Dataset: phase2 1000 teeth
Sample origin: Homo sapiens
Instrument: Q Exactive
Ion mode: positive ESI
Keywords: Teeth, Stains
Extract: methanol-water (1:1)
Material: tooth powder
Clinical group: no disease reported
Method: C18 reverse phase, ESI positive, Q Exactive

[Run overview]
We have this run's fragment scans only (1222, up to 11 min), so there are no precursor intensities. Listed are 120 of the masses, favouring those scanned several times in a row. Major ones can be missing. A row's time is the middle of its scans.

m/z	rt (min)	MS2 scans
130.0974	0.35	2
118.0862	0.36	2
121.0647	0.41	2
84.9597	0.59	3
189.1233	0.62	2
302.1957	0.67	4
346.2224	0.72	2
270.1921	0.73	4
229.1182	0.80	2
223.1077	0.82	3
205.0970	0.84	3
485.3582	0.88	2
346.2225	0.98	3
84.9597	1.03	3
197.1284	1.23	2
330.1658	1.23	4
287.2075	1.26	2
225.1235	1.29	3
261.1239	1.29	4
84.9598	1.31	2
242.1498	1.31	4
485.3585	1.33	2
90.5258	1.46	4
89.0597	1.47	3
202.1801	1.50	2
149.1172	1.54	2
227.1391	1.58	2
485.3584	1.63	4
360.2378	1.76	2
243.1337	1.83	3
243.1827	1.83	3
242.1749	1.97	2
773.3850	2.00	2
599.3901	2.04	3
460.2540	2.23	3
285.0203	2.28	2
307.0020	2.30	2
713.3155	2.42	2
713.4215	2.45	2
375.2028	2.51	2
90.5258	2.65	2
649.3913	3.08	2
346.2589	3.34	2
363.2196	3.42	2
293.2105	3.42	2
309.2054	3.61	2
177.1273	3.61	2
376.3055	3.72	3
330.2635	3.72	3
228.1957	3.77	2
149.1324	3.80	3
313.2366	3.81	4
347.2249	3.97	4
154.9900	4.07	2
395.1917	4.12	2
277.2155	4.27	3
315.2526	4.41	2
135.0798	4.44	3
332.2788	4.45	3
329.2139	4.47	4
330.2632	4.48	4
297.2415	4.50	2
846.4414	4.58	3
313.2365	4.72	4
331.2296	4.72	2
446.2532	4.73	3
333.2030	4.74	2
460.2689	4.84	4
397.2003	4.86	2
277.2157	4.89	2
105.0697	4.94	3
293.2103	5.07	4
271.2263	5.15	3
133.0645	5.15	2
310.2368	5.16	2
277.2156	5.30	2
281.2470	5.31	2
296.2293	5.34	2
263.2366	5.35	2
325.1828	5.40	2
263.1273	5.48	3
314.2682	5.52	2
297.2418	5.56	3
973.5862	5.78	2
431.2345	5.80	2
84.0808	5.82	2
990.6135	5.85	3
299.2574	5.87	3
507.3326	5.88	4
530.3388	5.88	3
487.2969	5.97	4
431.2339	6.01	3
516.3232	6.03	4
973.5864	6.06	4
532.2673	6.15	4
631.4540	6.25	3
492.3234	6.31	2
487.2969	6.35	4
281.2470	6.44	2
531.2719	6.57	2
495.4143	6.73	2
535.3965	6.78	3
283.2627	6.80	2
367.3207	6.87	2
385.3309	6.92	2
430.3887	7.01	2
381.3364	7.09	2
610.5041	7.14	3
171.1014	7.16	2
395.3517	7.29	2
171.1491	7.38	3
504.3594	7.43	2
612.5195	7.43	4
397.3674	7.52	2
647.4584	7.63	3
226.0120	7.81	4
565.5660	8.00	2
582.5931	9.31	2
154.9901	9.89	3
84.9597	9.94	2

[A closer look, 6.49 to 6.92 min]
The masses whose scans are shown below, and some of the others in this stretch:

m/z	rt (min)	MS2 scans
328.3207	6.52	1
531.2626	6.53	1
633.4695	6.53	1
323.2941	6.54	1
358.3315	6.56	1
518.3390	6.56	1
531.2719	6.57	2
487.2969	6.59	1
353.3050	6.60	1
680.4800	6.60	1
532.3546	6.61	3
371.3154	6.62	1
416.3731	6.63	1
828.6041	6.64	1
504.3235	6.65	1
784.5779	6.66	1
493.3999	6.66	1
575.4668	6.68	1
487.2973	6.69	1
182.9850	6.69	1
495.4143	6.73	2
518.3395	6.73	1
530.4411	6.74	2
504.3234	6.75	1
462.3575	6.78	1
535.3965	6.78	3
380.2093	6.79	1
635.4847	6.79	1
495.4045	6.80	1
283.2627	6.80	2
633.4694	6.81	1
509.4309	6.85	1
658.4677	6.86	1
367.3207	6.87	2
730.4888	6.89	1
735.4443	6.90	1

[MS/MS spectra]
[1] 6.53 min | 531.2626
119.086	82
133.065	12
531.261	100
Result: Low-mass fragments fit 119.086 C9H11+. Ranked ion formulas (unconfirmed): C27H39N4O5S+, score 0.09.

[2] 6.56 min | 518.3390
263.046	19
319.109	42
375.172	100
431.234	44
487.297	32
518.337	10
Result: Precursor loses CH5N to 487.297. Ranked ion formulas (unconfirmed): C30H49NO4P+, score 0.40.

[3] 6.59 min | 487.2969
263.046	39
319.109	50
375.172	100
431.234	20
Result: Tentatively CC(C)(C)c1cc2c(c(C(C)(C)C)c1)OP(=O)(O)Oc1c(cc(C(C)(C)C)cc1C(C)(C)C)C2 (C29H43O4P, [M+H]+). Estimated probability 0.54. Class: Organic phosphoric acids and derivatives.
Assigned peaks:
  263.046 C13H12O4P+
  319.109 C17H20O4P+
  375.172 C21H28O4P+
  431.234 C25H36O4P+
Candidates for C29H43O4P [M+H]+, with the chance of each:
  CC(C)(C)c1cc2c(c(C(C)(C)C)c1)OP(=O)(O)Oc1c(cc(C(C)(C)C)cc1C(C)(C)C)C2 (0.54)
  CC(C)(C)c1ccc2c(C(C)(C)C)c1Cc1c(C(C)(C)C)ccc(c1C(C)(C)C)OP(=O)(O)O2 (0.04)
  COP1(=O)Oc2c(cc(C(C)(C)C)cc2C(C)(C)C)-c2cc(C(C)(C)C)cc(C(C)(C)C)c2O1 (0.04)
  CC(C)(C)c1cc2c(c(C(C)(C)C)c1)Cc1c(cc(C(C)(C)C)cc1C(C)(C)C)OP(=O)(O)O2 (0.04)
  something else (0.34)

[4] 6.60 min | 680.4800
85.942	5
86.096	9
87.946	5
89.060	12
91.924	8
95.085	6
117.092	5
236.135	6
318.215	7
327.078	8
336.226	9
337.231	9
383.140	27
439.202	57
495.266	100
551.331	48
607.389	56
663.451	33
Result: [M+NH4]+ of C42H63O4P, probably Tris(2,4-di-tert-butylphenyl)phosphate, CC(C)(C)c1ccc(OP(=O)(Oc2ccc(C(C)(C)C)cc2C(C)(C)C)Oc2ccc(C(C)(C)C)cc2C(C)(C)C)c(C(C)(C)C)c1. Estimated probability 0.82.
Assigned peaks:
  95.085 C7H11+
  327.078 C18H16O4P+
  383.140 C22H24O4P+
  439.202 C26H32O4P+
  495.266 C30H40O4P+
  607.389 C38H56O4P+
  663.451 C42H64O4P+
Candidates for C42H63O4P [M+NH4]+, with the chance of each:
  Tris(2,4-di-tert-butylphenyl)phosphate, CC(C)(C)c1ccc(OP(=O)(Oc2ccc(C(C)(C)C)cc2C(C)(C)C)Oc2ccc(C(C)(C)C)cc2C(C)(C)C)c(C(C)(C)C)c1 (0.82)
  something else (0.18)

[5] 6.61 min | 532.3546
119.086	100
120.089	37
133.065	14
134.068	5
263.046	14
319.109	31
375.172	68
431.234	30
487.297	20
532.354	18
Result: Best ion formula, uncertain: C31H48NO6+. The selected precursor is its M+2 isotope peak.

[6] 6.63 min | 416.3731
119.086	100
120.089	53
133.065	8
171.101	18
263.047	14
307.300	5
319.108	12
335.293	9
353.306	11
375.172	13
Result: Best ion formula, uncertain: C24H50NO4+. A better scan would help confirm this. Estimated probability 0.83.
Assigned peaks:
  119.086 C9H11+
  133.065 C9H9O+
  171.101 C9H15O3+
  307.300 C21H39O+
  353.306 C22H41O3+
Candidates for C24H46O4 [M+NH4]+, with the chance of each:
  Dilauroyl peroxide, CCCCCCCCCCCC(=O)OOC(=O)CCCCCCCCCCC (0.18)
  9-oxo-9-pentadecan-7-yloxynonanoic acid, CCCCCCCCC(CCCCCC)OC(=O)CCCCCCCC(=O)O (0.07)
  9-oxo-9-pentadecan-8-yloxynonanoic acid, CCCCCCCC(CCCCCCC)OC(=O)CCCCCCCC(=O)O (0.07)
  something else (0.68)

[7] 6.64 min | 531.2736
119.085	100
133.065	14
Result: Ranked ion formulas (unconfirmed): C33H39O6+, score 0.75. If right, neutral C33H38O6, [M+H]+. Assuming C33H39O6+: fragment formulas: 133.065 C9H9O+, 119.085 C9H11+.

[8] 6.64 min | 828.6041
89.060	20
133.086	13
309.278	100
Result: [M+NH4]+ of C42H82O14; a weak lead is CCCCCCCCC=CCCCCCCCC(=O)OCCOCCOCCOCCOCCOCCOCCOCCOCCOCCOCCOCCO or something close to it. Estimated probability 0.68.
Assigned peaks:
  89.060 C4H9O2+
  133.086 C6H13O3+
  309.278 C20H37O2+

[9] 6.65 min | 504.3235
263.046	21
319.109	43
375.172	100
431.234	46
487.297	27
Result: Tentatively CC(C)(C)c1cc2c(c(C(C)(C)C)c1)OP(=O)(O)Oc1c(cc(C(C)(C)C)cc1C(C)(C)C)C2 (C29H43O4P, [M+NH4]+). Estimated probability 0.63.
Assigned peaks:
  263.046 C13H12O4P+
  319.109 C17H20O4P+
  375.172 C21H28O4P+
  431.234 C25H36O4P+
  487.297 C29H44O4P+
Candidates for C29H43O4P [M+NH4]+, with the chance of each:
  CC(C)(C)c1cc2c(c(C(C)(C)C)c1)OP(=O)(O)Oc1c(cc(C(C)(C)C)cc1C(C)(C)C)C2 (0.63)
  something else (0.37)

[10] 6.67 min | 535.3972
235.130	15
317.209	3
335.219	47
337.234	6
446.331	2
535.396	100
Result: Likely formula C30H56O6 ([M+Na]+, ion C30H56NaO6+). Estimated probability 0.70.
Assigned peaks:
  235.130 C12H20NaO3+
  317.209 C18H30NaO3+
  335.219 C18H32NaO4+
  337.234 C18H34NaO4+
  535.396 C30H56NaO6+ (precursor)

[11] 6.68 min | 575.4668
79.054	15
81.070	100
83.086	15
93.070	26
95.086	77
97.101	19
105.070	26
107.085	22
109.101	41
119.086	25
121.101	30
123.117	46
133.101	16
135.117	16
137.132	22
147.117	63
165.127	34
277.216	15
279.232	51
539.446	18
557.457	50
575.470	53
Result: Best ion formula, uncertain: C36H63O5+. Estimated probability 0.78.
Assigned peaks:
  79.054 C6H7+
  81.070 C6H9+
  83.086 C6H11+
  93.070 C7H9+
  95.086 C7H11+
  97.101 C7H13+
  105.070 C8H9+
  107.085 C8H11+
  109.101 C8H13+
  119.086 C9H11+
  121.101 C9H13+
  123.117 C9H15+
  133.101 C10H13+
  135.117 C10H15+
  137.132 C10H17+
  147.117 C11H15+
  165.127 C11H17O+
  277.216 C18H29O2+
  279.232 C18H31O2+
  539.446 C36H59O3+
  557.457 C36H61O4+
  575.470 C36H63O5+ (precursor)

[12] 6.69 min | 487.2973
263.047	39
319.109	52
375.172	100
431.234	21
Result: Tentatively CC(C)(C)c1cc2c(c(C(C)(C)C)c1)OP(=O)(O)Oc1c(cc(C(C)(C)C)cc1C(C)(C)C)C2 (C29H43O4P, [M+H]+). Estimated probability 0.54. Class: Organic phosphoric acids and derivatives.
Assigned peaks:
  263.047 C13H12O4P+
  319.109 C17H20O4P+
  375.172 C21H28O4P+
  431.234 C25H36O4P+
Candidates for C29H43O4P [M+H]+, with the chance of each:
  CC(C)(C)c1cc2c(c(C(C)(C)C)c1)OP(=O)(O)Oc1c(cc(C(C)(C)C)cc1C(C)(C)C)C2 (0.54)
  CC(C)(C)c1ccc2c(C(C)(C)C)c1Cc1c(C(C)(C)C)ccc(c1C(C)(C)C)OP(=O)(O)O2 (0.04)
  COP1(=O)Oc2c(cc(C(C)(C)C)cc2C(C)(C)C)-c2cc(C(C)(C)C)cc(C(C)(C)C)c2O1 (0.04)
  CC(C)(C)c1cc2c(c(C(C)(C)C)c1)Cc1c(cc(C(C)(C)C)cc1C(C)(C)C)OP(=O)(O)O2 (0.04)
  something else (0.34)

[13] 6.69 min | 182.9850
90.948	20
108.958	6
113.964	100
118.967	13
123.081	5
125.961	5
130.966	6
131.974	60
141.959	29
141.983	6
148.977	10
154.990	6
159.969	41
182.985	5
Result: Likely inorganic or metal-containing ion. Estimated probability 0.80.

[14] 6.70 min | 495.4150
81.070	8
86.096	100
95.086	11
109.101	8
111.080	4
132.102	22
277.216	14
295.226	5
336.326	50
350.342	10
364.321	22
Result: Ranked ion formulas (unconfirmed): C29H55N2O4+, score 0.81. Assuming C29H55N2O4+: fragment formulas: 364.321 C23H42NO2+, 350.342 C23H44NO+, 336.326 C22H42NO+, 295.226 C18H31O3+, 277.216 C18H29O2+, 132.102 C6H14NO2+, 111.080 C7H11O+, 109.101 C8H13+, 95.086 C7H11+, 86.096 C5H12N+, 81.070 C6H9+.

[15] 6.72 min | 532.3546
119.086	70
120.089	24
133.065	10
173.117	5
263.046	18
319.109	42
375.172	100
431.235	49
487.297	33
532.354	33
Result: Best ion formula, uncertain: C31H48NO6+. The selected precursor is its M+2 isotope peak.

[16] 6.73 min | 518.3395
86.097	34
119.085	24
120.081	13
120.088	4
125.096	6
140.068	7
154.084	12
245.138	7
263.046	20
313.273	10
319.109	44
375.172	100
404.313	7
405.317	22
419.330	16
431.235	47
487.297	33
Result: Precursor loses CH5N to 487.297. Low-mass fragments fit 125.096 C8H13O+, 120.081 C8H10N+, 119.085 C9H11+, 86.097 C5H12N+.

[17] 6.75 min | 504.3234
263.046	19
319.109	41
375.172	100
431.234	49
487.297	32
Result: Tentatively CC(C)(C)c1cc2c(c(C(C)(C)C)c1)OP(=O)(O)Oc1c(cc(C(C)(C)C)cc1C(C)(C)C)C2 (C29H43O4P, [M+NH4]+). Estimated probability 0.63.
Assigned peaks:
  263.046 C13H12O4P+
  319.109 C17H20O4P+
  375.172 C21H28O4P+
  431.234 C25H36O4P+
  487.297 C29H44O4P+
Candidates for C29H43O4P [M+NH4]+, with the chance of each:
  CC(C)(C)c1cc2c(c(C(C)(C)C)c1)OP(=O)(O)Oc1c(cc(C(C)(C)C)cc1C(C)(C)C)C2 (0.63)
  something else (0.37)

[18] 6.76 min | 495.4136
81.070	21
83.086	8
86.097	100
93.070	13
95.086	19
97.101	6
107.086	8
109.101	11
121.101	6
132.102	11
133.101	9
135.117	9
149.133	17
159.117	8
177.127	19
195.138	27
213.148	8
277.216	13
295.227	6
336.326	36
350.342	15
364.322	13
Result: Ranked ion formulas (unconfirmed): C29H55N2O4+, score 0.51. Assuming C29H55N2O4+: fragment formulas: 364.322 C23H42NO2+, 350.342 C23H44NO+, 336.326 C22H42NO+, 295.227 C18H31O3+, 277.216 C18H29O2+, 213.148 C12H21O3+, 195.138 C12H19O2+, 177.127 C12H17O+, 159.117 C12H15+, 149.133 C11H17+, 135.117 C10H15+, 133.101 C10H13+, 132.102 C6H14NO2+, 121.101 C9H13+, 109.101 C8H13+, 107.086 C8H11+, 97.101 C7H13+, 95.086 C7H11+, 93.070 C7H9+, 86.097 C5H12N+, 83.086 C6H11+, 81.070 C6H9+.

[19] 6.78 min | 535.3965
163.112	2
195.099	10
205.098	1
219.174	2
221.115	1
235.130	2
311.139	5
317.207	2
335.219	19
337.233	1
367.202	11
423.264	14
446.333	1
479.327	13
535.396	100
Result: Best ion formula, uncertain: C30H56NaO6+. A better scan would help confirm this.

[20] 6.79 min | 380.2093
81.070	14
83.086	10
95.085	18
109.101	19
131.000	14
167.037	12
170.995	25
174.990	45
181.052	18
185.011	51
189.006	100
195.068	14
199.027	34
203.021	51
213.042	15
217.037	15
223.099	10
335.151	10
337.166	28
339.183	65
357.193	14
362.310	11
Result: Likely metal adduct ion. A better scan would help confirm this. Estimated probability 0.85.

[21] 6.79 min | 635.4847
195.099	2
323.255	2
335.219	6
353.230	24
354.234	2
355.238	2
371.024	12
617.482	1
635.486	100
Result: Best ion formula, uncertain: C36H68NaO7+.
Assigned peaks:
  195.099 C9H16NaO3+
  323.255 C18H36NaO3+
  335.219 C18H32NaO4+
  353.230 C18H34NaO5+
  635.486 C36H68NaO7+ (precursor)

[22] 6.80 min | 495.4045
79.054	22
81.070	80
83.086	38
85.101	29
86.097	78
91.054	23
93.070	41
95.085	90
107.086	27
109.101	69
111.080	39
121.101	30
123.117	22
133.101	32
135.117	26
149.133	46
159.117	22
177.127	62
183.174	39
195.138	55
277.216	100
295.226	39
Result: Low-mass fragments fit 159.117 C12H15+, 149.133 C11H17+, 135.117 C10H15+, 133.101 C10H13+, 123.117 C9H15+, 121.101 C9H13+, 111.080 C7H11O+, 109.101 C8H13+, 107.086 C8H11+, 95.085 C7H11+, 93.070 C7H9+, 91.054 C7H7+, 86.097 C5H12N+, 85.101 C6H13+, 83.086 C6H11+, 81.070 C6H9+, 79.054 C6H7+.

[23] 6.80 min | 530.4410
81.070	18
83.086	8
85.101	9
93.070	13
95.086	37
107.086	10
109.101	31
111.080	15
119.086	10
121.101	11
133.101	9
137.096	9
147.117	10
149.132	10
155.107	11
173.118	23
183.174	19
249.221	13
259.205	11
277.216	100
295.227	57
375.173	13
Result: Appears at about the same time as scan 10, and the two masses fit one molecule, C30H56O6, as [M+Na]+ there and [M+NH4]+ here. That would make the ion C30H60NO6+.
Assigned peaks:
  81.070 C6H9+
  83.086 C6H11+
  85.101 C6H13+
  93.070 C7H9+
  95.086 C7H11+
  107.086 C8H11+
  109.101 C8H13+
  111.080 C7H11O+
  119.086 C9H11+
  121.101 C9H13+
  133.101 C10H13+
  137.096 C9H13O+
  147.117 C11H15+
  149.132 C11H17+
  155.107 C9H15O2+
  173.118 C9H17O3+
  183.174 C12H23O+
  249.221 C17H29O+
  259.205 C18H27O+
  277.216 C18H29O2+

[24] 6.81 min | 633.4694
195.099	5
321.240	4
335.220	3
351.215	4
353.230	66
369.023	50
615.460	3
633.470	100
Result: Likely formula C36H66O7 ([M+Na]+, ion C36H66NaO7+). Estimated probability 0.86. Class: Fatty Acyls.
Assigned peaks:
  195.099 C9H16NaO3+
  321.240 C18H34NaO3+
  353.230 C18H34NaO5+
  615.460 C36H64NaO6+
  633.470 C36H66NaO7+ (precursor)
Candidates for C36H66O7 [M+Na]+, with the chance of each:
  CCCCCCC(O)CC=CCCCCCCCC(=O)OOOC(=O)CCCCCCCC=CCC(O)CCCCCC (0.16)
  CCCCCC=CCC(O)C(O)CCCCCCCC(=O)OOC(=O)CCCCCCCC=CCC(O)CCCCCC (in silico) (0.14)
  something else (0.70)

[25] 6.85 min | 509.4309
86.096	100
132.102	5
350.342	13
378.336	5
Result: Likely formula C30H56N2O4 ([M+H]+, ion C30H57N2O4+). Estimated probability 0.99.
Assigned peaks:
  86.096 C5H12N+
  132.102 C6H14NO2+
  350.342 C23H44NO+
  378.336 C24H44NO2+

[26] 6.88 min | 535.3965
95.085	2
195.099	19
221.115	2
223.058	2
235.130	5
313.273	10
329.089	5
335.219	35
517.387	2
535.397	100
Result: Likely formula C30H56O6 ([M+Na]+, ion C30H56NaO6+). Estimated probability 0.75.
Assigned peaks:
  95.085 C7H11+
  195.099 C9H16NaO3+
  221.115 C11H18NaO3+
  223.058 C9H12NaO5+
  235.130 C12H20NaO3+
  313.273 C19H37O3+
  335.219 C18H32NaO4+
  517.387 C30H54NaO5+
  535.397 C30H56NaO6+ (precursor)

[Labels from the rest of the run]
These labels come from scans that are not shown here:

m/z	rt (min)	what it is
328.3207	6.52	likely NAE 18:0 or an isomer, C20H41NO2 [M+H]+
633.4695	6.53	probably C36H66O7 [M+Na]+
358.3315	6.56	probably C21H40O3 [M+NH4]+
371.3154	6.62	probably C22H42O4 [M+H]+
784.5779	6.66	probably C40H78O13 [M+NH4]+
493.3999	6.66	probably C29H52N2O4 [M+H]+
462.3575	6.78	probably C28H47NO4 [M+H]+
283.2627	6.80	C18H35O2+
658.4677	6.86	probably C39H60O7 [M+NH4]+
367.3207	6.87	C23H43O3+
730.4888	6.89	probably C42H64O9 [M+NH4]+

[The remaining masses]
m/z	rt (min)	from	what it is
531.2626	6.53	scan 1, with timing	probably [M+2Na-H]+ of the molecule that gives 487.2969 (C29H43O4P), usually a lab contaminant
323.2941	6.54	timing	probably [M+H-H2O]+ of the molecule that gives 358.3315 (C21H40O3)
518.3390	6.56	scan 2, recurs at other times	no label (perhaps background, or a peak's tail)
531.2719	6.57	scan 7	no label
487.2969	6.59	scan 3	tentatively CC(C)(C)c1cc2c(c(C(C)(C)C)c1)OP(=O)(O)Oc1c(cc(C(C)(C)C)cc1C(C)(C)C)C2, C29H43O4P [M+H]+, usually a lab contaminant
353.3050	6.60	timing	probably [M+H-H2O]+ of the molecule that gives 371.3154 (C22H42O4)
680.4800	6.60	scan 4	likely Tris(2,4-di-tert-butylphenyl)phosphate, C42H63O4P [M+NH4]+, usually a lab contaminant
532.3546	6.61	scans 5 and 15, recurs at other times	perhaps an isotope peak of C31H48NO6+ (perhaps background, or a peak's tail)
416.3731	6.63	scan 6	tentatively C24H50NO4+
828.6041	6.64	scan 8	tentatively CCCCCCCCC=CCCCCCCCC(=O)OCCOCCOCCOCCOCCOCCOCCOCCOCCOCCOCCOCCO or an isomer, C42H82O14 [M+NH4]+, usually a lab contaminant
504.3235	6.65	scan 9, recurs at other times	tentatively CC(C)(C)c1cc2c(c(C(C)(C)C)c1)OP(=O)(O)Oc1c(cc(C(C)(C)C)cc1C(C)(C)C)C2, C29H43O4P [M+NH4]+, usually a lab contaminant (perhaps background, or a peak's tail)
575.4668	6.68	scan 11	tentatively C36H63O5+
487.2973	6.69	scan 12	tentatively CC(C)(C)c1cc2c(c(C(C)(C)C)c1)OP(=O)(O)Oc1c(cc(C(C)(C)C)cc1C(C)(C)C)C2, C29H43O4P [M+H]+, usually a lab contaminant
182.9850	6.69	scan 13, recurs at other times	probably an inorganic or metal-containing ion (perhaps background, or a peak's tail)
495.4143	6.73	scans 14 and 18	no label
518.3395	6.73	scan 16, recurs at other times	no label (perhaps background, or a peak's tail)
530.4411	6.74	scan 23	probably C30H56O6 [M+NH4]+
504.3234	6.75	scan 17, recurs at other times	tentatively CC(C)(C)c1cc2c(c(C(C)(C)C)c1)OP(=O)(O)Oc1c(cc(C(C)(C)C)cc1C(C)(C)C)C2, C29H43O4P [M+NH4]+, usually a lab contaminant (perhaps background, or a peak's tail)
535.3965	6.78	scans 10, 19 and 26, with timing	probably [M+Na]+ of the molecule that gives 530.4411 (C30H56O6)
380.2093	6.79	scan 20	probably a metal adduct ion
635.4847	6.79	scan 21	tentatively C36H68NaO7+
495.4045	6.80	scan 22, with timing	probably [M+H-H2O]+ of the molecule that gives 530.4411 (C30H56O6)
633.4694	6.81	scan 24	probably C36H66O7 [M+Na]+
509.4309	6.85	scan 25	probably C30H56N2O4 [M+H]+
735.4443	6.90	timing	probably [M+Na]+ of the molecule that gives 730.4888 (C42H64O9)

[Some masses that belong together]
- At 6.56 min, 2 masses probably come from one molecule, C21H40O3: 358.3315 [M+NH4]+ and 323.2941 [M+H-H2O]+.
- At 6.59 min, 2 masses probably come from one molecule, tentatively CC(C)(C)c1cc2c(c(C(C)(C)C)c1)OP(=O)(O)Oc1c(cc(C(C)(C)C)cc1C(C)(C)C)C2 (C29H43O4P), usually a lab contaminant: 487.2969 [M+H]+ and 531.2626 [M+2Na-H]+.
- At 6.62 min, 2 masses probably come from one molecule, C22H42O4: 371.3154 [M+H]+ and 353.3050 [M+H-H2O]+.
- At 6.74 min, 3 masses probably come from one molecule, C30H56O6: 530.4411 [M+NH4]+, 535.3965 [M+Na]+ and 495.4045 [M+H-H2O]+.
- At 6.89 min, 2 masses probably come from one molecule, C42H64O9: 730.4888 [M+NH4]+ and 735.4443 [M+Na]+.